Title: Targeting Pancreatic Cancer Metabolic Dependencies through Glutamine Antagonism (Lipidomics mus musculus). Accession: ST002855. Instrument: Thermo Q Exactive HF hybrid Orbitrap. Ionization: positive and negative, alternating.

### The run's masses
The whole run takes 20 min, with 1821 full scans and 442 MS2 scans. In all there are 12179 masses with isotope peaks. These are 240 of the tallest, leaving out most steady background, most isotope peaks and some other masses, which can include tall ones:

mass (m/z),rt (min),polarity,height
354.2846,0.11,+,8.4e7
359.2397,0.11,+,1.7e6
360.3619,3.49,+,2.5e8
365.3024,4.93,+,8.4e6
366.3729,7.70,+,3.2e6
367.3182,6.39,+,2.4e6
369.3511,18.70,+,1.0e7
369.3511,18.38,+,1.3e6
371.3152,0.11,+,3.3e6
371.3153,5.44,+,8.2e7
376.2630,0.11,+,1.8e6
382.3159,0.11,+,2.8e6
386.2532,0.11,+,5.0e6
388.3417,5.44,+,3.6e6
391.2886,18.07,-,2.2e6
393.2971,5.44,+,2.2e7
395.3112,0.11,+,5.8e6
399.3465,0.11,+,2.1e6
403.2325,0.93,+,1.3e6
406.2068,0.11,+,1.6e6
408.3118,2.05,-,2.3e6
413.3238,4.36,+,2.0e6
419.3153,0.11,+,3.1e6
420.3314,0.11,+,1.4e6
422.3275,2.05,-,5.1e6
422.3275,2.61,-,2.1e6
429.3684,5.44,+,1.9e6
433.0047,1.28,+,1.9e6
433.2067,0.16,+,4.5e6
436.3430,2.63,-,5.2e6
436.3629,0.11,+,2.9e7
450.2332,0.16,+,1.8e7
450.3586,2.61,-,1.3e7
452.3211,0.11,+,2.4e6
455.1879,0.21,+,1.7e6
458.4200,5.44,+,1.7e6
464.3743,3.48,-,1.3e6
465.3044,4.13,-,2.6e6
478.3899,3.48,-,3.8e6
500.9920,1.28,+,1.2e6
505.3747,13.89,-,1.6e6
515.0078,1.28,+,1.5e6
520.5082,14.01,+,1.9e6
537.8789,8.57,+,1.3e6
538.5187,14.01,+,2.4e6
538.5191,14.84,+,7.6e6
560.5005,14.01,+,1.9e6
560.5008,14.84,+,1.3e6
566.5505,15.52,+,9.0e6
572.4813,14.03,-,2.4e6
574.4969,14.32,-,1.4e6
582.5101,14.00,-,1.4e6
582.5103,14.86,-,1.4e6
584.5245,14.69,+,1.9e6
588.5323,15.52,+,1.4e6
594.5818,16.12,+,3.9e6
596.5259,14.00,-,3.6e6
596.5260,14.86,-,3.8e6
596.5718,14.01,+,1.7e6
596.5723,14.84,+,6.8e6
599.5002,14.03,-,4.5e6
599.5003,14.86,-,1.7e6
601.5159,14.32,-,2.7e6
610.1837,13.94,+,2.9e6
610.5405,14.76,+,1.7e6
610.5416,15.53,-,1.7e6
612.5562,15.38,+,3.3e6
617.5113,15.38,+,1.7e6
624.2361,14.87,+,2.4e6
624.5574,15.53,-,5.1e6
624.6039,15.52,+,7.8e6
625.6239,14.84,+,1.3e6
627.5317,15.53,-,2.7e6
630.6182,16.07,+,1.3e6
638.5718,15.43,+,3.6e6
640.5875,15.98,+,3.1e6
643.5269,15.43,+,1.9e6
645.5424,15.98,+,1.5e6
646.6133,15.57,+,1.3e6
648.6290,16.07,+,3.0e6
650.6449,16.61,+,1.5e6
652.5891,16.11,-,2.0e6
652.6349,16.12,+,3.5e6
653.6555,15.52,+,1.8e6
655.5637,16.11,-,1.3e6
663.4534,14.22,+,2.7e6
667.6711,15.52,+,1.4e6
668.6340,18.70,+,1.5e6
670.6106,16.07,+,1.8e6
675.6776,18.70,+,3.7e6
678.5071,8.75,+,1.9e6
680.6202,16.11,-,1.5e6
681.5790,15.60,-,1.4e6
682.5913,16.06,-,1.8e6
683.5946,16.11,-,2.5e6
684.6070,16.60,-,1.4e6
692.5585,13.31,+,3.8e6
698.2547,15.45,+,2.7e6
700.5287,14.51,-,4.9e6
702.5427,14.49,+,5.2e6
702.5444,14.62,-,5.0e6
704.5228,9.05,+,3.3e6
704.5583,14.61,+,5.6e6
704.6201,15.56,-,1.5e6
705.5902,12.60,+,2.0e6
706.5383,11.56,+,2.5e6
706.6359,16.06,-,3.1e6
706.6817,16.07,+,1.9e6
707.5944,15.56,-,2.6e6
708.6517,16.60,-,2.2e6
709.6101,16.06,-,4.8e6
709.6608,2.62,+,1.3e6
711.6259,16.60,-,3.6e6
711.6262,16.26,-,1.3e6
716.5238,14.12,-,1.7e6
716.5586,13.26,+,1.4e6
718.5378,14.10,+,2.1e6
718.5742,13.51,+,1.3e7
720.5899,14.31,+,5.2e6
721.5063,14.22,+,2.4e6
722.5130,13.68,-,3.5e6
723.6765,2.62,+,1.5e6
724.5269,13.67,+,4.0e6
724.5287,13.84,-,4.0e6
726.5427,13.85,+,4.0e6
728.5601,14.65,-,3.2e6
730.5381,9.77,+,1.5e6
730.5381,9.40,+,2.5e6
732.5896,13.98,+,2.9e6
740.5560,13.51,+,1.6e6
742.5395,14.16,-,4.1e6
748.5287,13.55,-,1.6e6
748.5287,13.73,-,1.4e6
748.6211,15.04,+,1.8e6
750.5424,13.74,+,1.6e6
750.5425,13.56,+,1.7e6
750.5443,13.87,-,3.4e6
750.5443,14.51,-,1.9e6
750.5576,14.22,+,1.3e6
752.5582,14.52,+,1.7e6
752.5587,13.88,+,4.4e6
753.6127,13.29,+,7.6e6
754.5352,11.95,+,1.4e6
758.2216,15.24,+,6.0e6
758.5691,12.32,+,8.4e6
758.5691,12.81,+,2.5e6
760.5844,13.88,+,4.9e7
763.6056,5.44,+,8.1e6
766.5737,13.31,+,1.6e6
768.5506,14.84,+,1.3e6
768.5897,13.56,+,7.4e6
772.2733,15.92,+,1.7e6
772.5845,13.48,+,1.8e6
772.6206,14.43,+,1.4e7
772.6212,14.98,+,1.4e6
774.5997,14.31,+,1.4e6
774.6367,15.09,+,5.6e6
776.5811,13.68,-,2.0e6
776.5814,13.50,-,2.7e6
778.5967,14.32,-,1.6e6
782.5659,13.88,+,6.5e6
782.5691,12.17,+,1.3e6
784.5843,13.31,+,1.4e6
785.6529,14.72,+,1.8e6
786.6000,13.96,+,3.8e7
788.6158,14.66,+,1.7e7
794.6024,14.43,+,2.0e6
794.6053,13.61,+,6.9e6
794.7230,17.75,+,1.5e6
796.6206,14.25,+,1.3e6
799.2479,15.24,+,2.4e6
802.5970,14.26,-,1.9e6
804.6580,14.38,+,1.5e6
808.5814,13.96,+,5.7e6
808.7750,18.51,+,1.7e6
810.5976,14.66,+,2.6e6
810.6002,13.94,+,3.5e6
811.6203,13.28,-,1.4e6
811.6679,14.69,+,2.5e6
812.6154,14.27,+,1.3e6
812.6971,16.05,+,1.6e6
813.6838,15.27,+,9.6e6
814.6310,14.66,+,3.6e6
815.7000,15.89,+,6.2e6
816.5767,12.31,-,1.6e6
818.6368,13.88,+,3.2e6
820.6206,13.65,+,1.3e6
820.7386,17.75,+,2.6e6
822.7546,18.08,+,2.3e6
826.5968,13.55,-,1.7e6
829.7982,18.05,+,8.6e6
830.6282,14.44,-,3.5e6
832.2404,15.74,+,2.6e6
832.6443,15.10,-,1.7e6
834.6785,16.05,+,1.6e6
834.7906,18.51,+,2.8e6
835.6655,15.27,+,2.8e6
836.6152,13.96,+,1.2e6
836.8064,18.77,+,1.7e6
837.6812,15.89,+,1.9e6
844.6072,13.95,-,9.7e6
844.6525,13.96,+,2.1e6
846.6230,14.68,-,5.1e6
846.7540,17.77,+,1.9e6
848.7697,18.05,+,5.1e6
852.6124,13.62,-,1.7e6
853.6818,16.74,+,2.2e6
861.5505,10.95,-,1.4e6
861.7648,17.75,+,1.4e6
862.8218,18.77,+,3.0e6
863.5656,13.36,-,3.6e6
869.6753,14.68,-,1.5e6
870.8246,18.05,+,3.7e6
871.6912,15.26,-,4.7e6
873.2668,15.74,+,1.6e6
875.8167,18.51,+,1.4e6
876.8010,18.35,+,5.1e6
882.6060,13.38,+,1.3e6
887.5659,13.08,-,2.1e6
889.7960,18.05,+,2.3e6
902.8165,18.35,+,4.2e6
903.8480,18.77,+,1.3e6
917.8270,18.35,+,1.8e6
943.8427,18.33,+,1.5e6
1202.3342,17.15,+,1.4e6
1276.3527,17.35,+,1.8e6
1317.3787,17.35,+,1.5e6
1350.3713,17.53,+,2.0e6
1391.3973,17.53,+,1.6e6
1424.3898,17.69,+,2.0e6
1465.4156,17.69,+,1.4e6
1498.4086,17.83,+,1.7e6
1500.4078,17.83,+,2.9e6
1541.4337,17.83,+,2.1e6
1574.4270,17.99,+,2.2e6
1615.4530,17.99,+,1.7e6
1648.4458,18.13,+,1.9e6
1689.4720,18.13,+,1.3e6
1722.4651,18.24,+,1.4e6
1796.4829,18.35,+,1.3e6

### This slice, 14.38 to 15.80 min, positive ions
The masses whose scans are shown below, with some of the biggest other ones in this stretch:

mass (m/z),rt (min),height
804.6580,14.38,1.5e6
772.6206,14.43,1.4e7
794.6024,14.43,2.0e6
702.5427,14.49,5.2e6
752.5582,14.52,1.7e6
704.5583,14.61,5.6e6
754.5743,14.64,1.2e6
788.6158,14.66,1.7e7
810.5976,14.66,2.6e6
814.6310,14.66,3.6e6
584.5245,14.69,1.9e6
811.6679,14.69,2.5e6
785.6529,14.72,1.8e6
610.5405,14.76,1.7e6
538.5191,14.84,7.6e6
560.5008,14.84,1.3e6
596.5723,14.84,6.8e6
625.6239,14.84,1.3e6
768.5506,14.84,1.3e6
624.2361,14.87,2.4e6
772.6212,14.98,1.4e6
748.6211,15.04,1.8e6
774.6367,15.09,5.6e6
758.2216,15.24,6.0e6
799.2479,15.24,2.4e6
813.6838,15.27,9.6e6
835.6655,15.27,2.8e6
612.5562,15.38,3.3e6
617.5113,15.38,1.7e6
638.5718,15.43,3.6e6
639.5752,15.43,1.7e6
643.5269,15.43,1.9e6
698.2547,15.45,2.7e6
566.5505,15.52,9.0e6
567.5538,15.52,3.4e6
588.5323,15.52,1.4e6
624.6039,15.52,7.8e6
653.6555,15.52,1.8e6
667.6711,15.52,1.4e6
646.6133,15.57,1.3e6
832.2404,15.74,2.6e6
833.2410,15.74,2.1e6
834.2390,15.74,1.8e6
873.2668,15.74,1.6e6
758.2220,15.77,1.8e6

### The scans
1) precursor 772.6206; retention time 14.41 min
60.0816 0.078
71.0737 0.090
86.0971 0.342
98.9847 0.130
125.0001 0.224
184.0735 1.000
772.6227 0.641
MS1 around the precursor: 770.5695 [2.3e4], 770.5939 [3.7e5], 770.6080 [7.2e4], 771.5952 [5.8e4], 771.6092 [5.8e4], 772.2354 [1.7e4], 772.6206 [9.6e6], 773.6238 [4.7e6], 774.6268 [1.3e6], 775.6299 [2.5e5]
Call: ether phosphatidylcholine; PC O-36:2; C44H86NO7P; [M+H]+.
Peak formulas, by exact mass:
  60.0816: C3H10N+
  86.0971: C5H12N+
  98.9847: H4O4P+
  125.0001: C2H6O4P+
  184.0735: C5H15NO4P+
  772.6227: C44H87NO7P+ (precursor)

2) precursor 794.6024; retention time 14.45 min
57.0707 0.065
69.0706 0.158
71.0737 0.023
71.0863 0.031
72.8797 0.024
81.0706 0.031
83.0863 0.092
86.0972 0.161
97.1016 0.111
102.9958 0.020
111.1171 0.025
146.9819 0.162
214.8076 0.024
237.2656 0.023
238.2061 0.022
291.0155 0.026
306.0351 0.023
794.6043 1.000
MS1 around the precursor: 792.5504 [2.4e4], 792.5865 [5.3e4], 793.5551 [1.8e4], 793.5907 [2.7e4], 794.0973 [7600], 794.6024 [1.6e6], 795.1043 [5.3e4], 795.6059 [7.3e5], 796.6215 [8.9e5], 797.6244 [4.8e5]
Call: Elutes with scan 1, and the two masses fit one molecule, C44H86NO7P, as [M+H]+ there and [M+Na]+ here. [M+Na]+ of PC O-36:2, C44H86NO7P. This ion alone may not settle the call. (p = 0.92).
Peak formulas, by exact mass:
  57.0707: C4H9+
  69.0706: C5H9+
  71.0863: C5H11+
  81.0706: C6H9+
  83.0863: C6H11+
  86.0972: C5H12N+
  97.1016: C7H13+
  111.1171: C8H15+
  146.9819: C2H5NaO4P+
  794.6043: C44H86NNaO7P+ (precursor)

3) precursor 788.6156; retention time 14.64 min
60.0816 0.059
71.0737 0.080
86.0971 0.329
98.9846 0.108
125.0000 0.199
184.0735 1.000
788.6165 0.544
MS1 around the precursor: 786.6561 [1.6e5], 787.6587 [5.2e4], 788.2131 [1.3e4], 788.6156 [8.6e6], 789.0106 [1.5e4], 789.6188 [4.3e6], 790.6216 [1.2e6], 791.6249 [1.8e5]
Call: PC 36:1, C44H86NO8P, [M+H]+; phosphatidylcholine by its class-specific fragments. Only the total of carbons and double bonds is known.
Peak formulas, by exact mass:
  60.0816: C3H10N+
  86.0971: C5H12N+
  98.9846: H4O4P+
  125.0000: C2H6O4P+
  184.0735: C5H15NO4P+
  788.6165: C44H87NO8P+ (precursor)

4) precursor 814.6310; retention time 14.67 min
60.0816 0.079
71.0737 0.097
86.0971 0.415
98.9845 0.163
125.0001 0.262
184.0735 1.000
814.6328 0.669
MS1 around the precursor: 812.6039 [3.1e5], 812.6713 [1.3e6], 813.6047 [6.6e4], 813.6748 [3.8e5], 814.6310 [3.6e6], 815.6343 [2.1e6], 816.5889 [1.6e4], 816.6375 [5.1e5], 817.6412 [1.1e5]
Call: PC 38:2, C46H88NO8P, [M+H]+; phosphatidylcholine by its class-specific fragments. Only the total of carbons and double bonds is known.
Peak formulas, by exact mass:
  60.0816: C3H10N+
  86.0971: C5H12N+
  98.9845: H4O4P+
  125.0001: C2H6O4P+
  184.0735: C5H15NO4P+
  814.6328: C46H89NO8P+ (precursor)

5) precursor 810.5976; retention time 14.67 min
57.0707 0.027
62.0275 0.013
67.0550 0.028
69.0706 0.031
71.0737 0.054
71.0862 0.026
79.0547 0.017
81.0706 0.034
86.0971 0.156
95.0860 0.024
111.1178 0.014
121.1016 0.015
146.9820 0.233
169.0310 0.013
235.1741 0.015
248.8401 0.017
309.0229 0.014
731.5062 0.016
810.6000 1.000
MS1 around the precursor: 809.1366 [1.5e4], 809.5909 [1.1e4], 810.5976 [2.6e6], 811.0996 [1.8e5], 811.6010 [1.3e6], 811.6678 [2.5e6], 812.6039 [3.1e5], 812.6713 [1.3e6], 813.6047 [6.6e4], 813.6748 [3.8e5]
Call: Elutes with scan 3, and the two masses fit one molecule, C44H86NO8P, as [M+H]+ there and [M+Na]+ here. [M+Na]+ of PC 36:1, C44H86NO8P. This ion alone may not settle the call. (p = 0.90).
Peak formulas, by exact mass:
  57.0707: C4H9+
  67.0550: C5H7+
  69.0706: C5H9+
  71.0862: C5H11+
  79.0547: C6H7+
  81.0706: C6H9+
  86.0971: C5H12N+
  95.0860: C7H11+
  111.1178: C8H15+
  121.1016: C9H13+
  146.9820: C2H5NaO4P+
  810.6000: C44H86NNaO8P+ (precursor)

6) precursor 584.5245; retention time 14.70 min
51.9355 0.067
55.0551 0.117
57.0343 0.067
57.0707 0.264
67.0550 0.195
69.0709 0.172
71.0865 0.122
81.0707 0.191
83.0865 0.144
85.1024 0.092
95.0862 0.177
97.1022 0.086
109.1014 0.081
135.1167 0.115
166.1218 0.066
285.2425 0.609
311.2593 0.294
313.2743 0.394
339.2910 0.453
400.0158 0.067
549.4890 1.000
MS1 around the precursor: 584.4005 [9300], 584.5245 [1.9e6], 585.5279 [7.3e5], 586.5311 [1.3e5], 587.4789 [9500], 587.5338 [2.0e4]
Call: Fragments are those of a diacylglycerol. Mass fits DG 32:1, C35H66O5, as [M+NH4]+.
Peak formulas, by exact mass:
  55.0551: C4H7+
  57.0343: C3H5O+
  57.0707: C4H9+
  67.0550: C5H7+
  69.0709: C5H9+
  71.0865: C5H11+
  81.0707: C6H9+
  83.0865: C6H11+
  85.1024: C6H13+
  95.0862: C7H11+
  97.1022: C7H13+
  109.1014: C8H13+
  135.1167: C10H15+
  311.2593: C19H35O3+
  339.2910: C21H39O3+
  549.4890: C35H65O4+

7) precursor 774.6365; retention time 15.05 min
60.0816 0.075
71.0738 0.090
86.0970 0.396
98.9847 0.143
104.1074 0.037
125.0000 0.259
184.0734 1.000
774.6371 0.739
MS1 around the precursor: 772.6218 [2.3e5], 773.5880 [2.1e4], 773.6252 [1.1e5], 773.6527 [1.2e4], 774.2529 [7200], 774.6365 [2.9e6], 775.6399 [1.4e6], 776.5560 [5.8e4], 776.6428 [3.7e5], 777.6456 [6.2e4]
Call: ether phosphatidylcholine; PC O-36:1; C44H88NO7P; [M+H]+. Sum composition; the individual chains are not resolved.
Peak formulas, by exact mass:
  60.0816: C3H10N+
  86.0970: C5H12N+
  98.9847: H4O4P+
  125.0000: C2H6O4P+
  184.0734: C5H15NO4P+
  774.6371: C44H89NO7P+ (precursor)

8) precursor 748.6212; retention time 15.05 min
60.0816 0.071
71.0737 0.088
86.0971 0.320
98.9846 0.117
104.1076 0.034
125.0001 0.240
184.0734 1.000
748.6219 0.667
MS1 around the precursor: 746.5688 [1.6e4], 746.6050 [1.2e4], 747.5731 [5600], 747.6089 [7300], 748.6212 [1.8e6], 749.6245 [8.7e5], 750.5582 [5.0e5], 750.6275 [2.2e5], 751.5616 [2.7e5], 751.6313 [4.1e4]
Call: Level 3: PC O-34:0 | C42H86NO7P | [M+H]+.
Peak formulas, by exact mass:
  60.0816: C3H10N+
  86.0971: C5H12N+
  98.9846: H4O4P+
  125.0001: C2H6O4P+
  184.0734: C5H15NO4P+
  748.6219: C42H87NO7P+ (precursor)

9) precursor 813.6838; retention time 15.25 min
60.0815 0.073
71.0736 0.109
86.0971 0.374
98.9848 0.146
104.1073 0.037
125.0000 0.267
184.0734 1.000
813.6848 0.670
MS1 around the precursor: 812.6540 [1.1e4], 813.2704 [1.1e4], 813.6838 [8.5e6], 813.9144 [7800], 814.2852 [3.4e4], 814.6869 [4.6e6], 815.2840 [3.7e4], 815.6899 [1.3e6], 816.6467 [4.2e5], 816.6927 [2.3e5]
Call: sphingomyelin; SM 42:2;O2; C47H93N2O6P; [M+H]+. Sum composition; the individual chains are not resolved.
Peak formulas, by exact mass:
  60.0815: C3H10N+
  86.0971: C5H12N+
  98.9848: H4O4P+
  125.0000: C2H6O4P+
  184.0734: C5H15NO4P+
  813.6848: C47H94N2O6P+ (precursor)

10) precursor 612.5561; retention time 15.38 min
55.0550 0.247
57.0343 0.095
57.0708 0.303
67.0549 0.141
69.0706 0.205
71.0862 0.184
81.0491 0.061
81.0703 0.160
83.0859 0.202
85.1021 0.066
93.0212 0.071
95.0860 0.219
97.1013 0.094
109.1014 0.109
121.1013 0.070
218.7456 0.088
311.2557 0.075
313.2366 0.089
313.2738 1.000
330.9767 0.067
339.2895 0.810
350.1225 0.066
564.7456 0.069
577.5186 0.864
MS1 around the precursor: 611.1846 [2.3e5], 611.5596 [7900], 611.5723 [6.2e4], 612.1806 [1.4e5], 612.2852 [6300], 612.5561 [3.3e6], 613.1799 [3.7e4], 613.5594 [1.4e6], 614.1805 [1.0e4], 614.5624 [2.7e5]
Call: [M+NH4]+ of DG 16:0_18:1, C37H70O5 (rule-based lipid annotation). Chain lengths come from the fragments; sn-positions and double-bond positions are open.
Peak formulas, by exact mass:
  55.0550: C4H7+
  57.0343: C3H5O+
  57.0708: C4H9+
  67.0549: C5H7+
  69.0706: C5H9+
  71.0862: C5H11+
  81.0703: C6H9+
  83.0859: C6H11+
  85.1021: C6H13+
  95.0860: C7H11+
  97.1013: C7H13+
  109.1014: C8H13+
  121.1013: C9H13+

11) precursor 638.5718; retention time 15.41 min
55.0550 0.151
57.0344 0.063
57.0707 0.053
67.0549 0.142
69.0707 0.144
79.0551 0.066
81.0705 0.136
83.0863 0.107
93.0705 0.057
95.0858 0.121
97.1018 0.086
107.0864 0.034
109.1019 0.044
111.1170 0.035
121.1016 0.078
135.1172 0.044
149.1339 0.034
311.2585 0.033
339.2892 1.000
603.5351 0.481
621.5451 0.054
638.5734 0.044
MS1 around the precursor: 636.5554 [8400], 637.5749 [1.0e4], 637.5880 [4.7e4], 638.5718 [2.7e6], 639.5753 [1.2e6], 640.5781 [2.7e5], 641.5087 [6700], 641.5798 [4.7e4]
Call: DG 18:1_18:1, C39H72O5, [M+NH4]+; diacylglycerol by its class-specific fragments. Double-bond positions are not determined.
Peak formulas, by exact mass:
  55.0550: C4H7+
  57.0344: C3H5O+
  57.0707: C4H9+
  67.0549: C5H7+
  69.0707: C5H9+
  79.0551: C6H7+
  81.0705: C6H9+
  83.0863: C6H11+
  93.0705: C7H9+
  95.0858: C7H11+
  97.1018: C7H13+
  109.1019: C8H13+
  121.1016: C9H13+
  135.1172: C10H15+
  638.5734: C39H76NO5+ (precursor)

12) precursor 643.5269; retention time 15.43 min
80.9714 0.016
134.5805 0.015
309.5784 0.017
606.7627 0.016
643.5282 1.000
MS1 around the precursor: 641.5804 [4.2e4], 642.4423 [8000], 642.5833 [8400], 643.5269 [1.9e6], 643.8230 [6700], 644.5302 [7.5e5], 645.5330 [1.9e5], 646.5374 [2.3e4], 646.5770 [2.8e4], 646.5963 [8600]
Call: Elutes with scan 11, and the two masses fit one molecule, C39H72O5, as [M+NH4]+ there and [M+Na]+ here. So this ion is probably C39H72NaO5+.

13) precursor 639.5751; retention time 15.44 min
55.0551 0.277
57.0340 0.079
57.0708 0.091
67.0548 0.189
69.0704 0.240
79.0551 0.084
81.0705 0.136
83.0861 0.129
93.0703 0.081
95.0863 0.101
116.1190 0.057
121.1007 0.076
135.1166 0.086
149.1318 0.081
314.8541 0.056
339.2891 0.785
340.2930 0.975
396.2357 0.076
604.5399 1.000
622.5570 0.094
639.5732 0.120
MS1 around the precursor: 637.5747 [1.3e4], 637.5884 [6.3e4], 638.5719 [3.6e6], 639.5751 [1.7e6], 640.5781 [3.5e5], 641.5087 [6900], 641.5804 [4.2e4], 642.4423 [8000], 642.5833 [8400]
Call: Ion formula C39H76NO5+; adduct and structure open. The selected precursor is its M+1 isotope peak.

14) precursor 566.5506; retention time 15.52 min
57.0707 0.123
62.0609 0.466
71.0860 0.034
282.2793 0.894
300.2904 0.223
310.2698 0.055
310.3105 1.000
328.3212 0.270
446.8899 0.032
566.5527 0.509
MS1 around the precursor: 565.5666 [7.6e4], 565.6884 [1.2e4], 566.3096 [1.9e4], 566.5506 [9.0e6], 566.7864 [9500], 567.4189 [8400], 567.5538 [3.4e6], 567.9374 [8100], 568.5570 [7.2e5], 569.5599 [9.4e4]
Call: Likely formula C36H71NO3 ([M+H]+, ion C36H72NO3+).

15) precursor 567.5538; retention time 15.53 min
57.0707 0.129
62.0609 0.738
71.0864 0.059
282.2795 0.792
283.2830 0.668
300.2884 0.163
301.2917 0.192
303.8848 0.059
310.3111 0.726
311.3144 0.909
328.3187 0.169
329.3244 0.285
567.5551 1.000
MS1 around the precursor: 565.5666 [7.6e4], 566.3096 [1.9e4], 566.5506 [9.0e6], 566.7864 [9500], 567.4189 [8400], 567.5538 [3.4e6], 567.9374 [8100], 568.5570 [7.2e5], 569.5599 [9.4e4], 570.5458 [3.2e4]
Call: Ion formula C36H72NO3+; adduct and structure open. The selected precursor is its M+1 isotope peak.

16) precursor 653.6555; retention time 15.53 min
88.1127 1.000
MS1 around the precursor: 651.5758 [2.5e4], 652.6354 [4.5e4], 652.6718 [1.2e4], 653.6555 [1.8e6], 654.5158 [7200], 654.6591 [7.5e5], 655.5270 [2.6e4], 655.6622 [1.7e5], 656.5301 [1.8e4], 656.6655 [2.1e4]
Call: Ion C41H85N2O3+; neutral C41H84N2O3, RDBE 1; structure open.
Peak formulas, by exact mass:
  88.1127: C5H14N+

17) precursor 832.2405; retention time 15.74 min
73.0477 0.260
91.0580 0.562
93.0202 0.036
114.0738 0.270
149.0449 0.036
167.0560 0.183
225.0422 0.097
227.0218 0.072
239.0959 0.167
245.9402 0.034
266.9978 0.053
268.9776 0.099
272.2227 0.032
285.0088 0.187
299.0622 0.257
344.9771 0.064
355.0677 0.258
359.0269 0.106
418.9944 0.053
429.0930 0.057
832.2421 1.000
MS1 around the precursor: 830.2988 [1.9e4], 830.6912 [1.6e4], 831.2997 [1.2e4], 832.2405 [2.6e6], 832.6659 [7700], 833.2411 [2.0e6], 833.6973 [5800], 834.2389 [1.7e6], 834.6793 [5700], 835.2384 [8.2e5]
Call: Likely siloxane background ion. (p = 0.95)

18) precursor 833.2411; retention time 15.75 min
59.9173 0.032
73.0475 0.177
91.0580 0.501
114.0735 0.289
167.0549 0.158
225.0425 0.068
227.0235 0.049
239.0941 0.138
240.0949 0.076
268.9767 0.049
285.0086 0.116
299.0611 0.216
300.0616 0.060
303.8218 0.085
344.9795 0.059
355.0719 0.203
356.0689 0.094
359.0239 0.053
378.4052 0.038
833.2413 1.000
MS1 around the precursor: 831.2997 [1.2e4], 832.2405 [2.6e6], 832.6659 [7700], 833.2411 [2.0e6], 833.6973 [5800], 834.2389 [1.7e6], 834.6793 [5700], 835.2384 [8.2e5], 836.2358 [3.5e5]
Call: Likely siloxane background ion. (p = 0.95)

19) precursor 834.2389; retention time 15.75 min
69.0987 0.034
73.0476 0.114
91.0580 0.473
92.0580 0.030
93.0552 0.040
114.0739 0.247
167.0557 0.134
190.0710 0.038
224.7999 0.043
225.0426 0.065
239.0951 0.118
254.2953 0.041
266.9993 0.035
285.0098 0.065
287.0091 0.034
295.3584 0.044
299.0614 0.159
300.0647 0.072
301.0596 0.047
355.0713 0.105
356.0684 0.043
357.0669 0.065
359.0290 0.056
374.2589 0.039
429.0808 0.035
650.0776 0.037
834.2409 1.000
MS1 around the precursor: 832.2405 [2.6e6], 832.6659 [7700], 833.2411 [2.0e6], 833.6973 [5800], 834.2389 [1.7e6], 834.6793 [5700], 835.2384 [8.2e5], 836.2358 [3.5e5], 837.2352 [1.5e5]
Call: Likely siloxane background ion. (p = 0.95)

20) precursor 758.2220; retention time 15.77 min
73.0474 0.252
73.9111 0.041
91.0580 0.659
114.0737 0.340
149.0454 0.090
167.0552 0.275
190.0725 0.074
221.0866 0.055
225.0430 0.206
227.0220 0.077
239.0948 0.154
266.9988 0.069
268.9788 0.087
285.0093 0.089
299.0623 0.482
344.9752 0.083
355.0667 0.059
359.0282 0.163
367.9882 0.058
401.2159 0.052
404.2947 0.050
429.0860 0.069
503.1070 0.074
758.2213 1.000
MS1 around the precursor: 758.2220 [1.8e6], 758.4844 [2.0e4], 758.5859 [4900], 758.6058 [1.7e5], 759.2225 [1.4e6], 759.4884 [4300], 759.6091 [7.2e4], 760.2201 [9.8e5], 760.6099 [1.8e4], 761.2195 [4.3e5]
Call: Likely siloxane background ion. (p = 0.95)

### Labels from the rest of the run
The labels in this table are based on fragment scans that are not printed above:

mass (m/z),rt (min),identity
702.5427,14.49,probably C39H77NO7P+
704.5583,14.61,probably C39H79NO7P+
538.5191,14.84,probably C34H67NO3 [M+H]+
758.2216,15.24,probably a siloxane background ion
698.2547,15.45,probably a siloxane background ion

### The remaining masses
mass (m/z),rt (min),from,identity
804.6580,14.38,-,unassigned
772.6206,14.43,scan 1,"PC O-36:2, C44H86NO7P [M+H]+"
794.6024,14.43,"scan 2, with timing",probably [M+Na]+ of the molecule that gives 772.6206 (PC O-36:2)
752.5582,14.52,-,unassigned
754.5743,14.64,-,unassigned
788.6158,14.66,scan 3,"PC 36:1, C44H86NO8P [M+H]+"
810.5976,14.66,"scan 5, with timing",probably [M+Na]+ of the molecule that gives 788.6158 (PC 36:1)
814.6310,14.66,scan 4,"PC 38:2, C46H88NO8P [M+H]+"
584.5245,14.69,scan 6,"DG 32:1, C35H66O5 [M+NH4]+"
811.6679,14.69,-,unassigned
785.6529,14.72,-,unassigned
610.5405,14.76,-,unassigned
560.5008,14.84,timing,probably [M+Na]+ of the molecule that gives 538.5191 (C34H67NO3)
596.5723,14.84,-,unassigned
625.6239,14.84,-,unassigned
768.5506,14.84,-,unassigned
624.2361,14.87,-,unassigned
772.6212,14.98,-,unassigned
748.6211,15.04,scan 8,"PC O-34:0, C42H86NO7P [M+H]+"
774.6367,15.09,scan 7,"PC O-36:1, C44H88NO7P [M+H]+"
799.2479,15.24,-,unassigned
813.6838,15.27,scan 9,"SM 42:2;O2, C47H93N2O6P [M+H]+"
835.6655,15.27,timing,probably [M+Na]+ of the molecule that gives 813.6838 (SM 42:2;O2)
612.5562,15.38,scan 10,"DG 16:0_18:1, C37H70O5 [M+NH4]+"
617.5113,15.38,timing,probably [M+Na]+ of the molecule that gives 612.5562 (DG 16:0_18:1)
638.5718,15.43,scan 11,"DG 18:1_18:1, C39H72O5 [M+NH4]+"
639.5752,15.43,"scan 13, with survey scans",probably an isotope peak of 638.5718
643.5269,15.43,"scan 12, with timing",probably [M+Na]+ of the molecule that gives 638.5718 (DG 18:1_18:1)
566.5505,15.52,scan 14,probably C36H71NO3 [M+H]+
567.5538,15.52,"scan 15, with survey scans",probably an isotope peak of 566.5505
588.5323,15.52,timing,probably [M+Na]+ of the molecule that gives 566.5505 (C36H71NO3)
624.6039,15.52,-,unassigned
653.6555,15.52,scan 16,C41H85N2O3+
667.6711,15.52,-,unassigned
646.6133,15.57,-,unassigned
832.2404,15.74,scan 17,probably a siloxane background ion
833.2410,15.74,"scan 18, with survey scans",probably an isotope peak of 832.2404
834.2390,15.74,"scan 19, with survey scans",probably an isotope peak of 832.2404
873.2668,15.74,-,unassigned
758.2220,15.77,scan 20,probably a siloxane background ion

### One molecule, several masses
- At 14.43 min, 2 masses probably come from one molecule, PC O-36:2 (C44H86NO7P): 772.6206 [M+H]+ and 794.6024 [M+Na]+.
- At 14.66 min, 2 masses probably come from one molecule, PC 36:1 (C44H86NO8P): 788.6158 [M+H]+ and 810.5976 [M+Na]+.
- At 14.84 min, 2 masses probably come from one molecule, C34H67NO3: 538.5191 [M+H]+ and 560.5008 [M+Na]+.
- At 15.27 min, 2 masses probably come from one molecule, SM 42:2;O2 (C47H93N2O6P): 813.6838 [M+H]+ and 835.6655 [M+Na]+.
- At 15.38 min, 2 masses probably come from one molecule, DG 16:0_18:1 (C37H70O5): 612.5562 [M+NH4]+ and 617.5113 [M+Na]+.
- At 15.43 min, 2 masses probably come from one molecule, DG 18:1_18:1 (C39H72O5): 638.5718 [M+NH4]+ and 643.5269 [M+Na]+.
- At 15.52 min, 2 masses probably come from one molecule, C36H71NO3: 566.5505 [M+H]+ and 588.5323 [M+Na]+.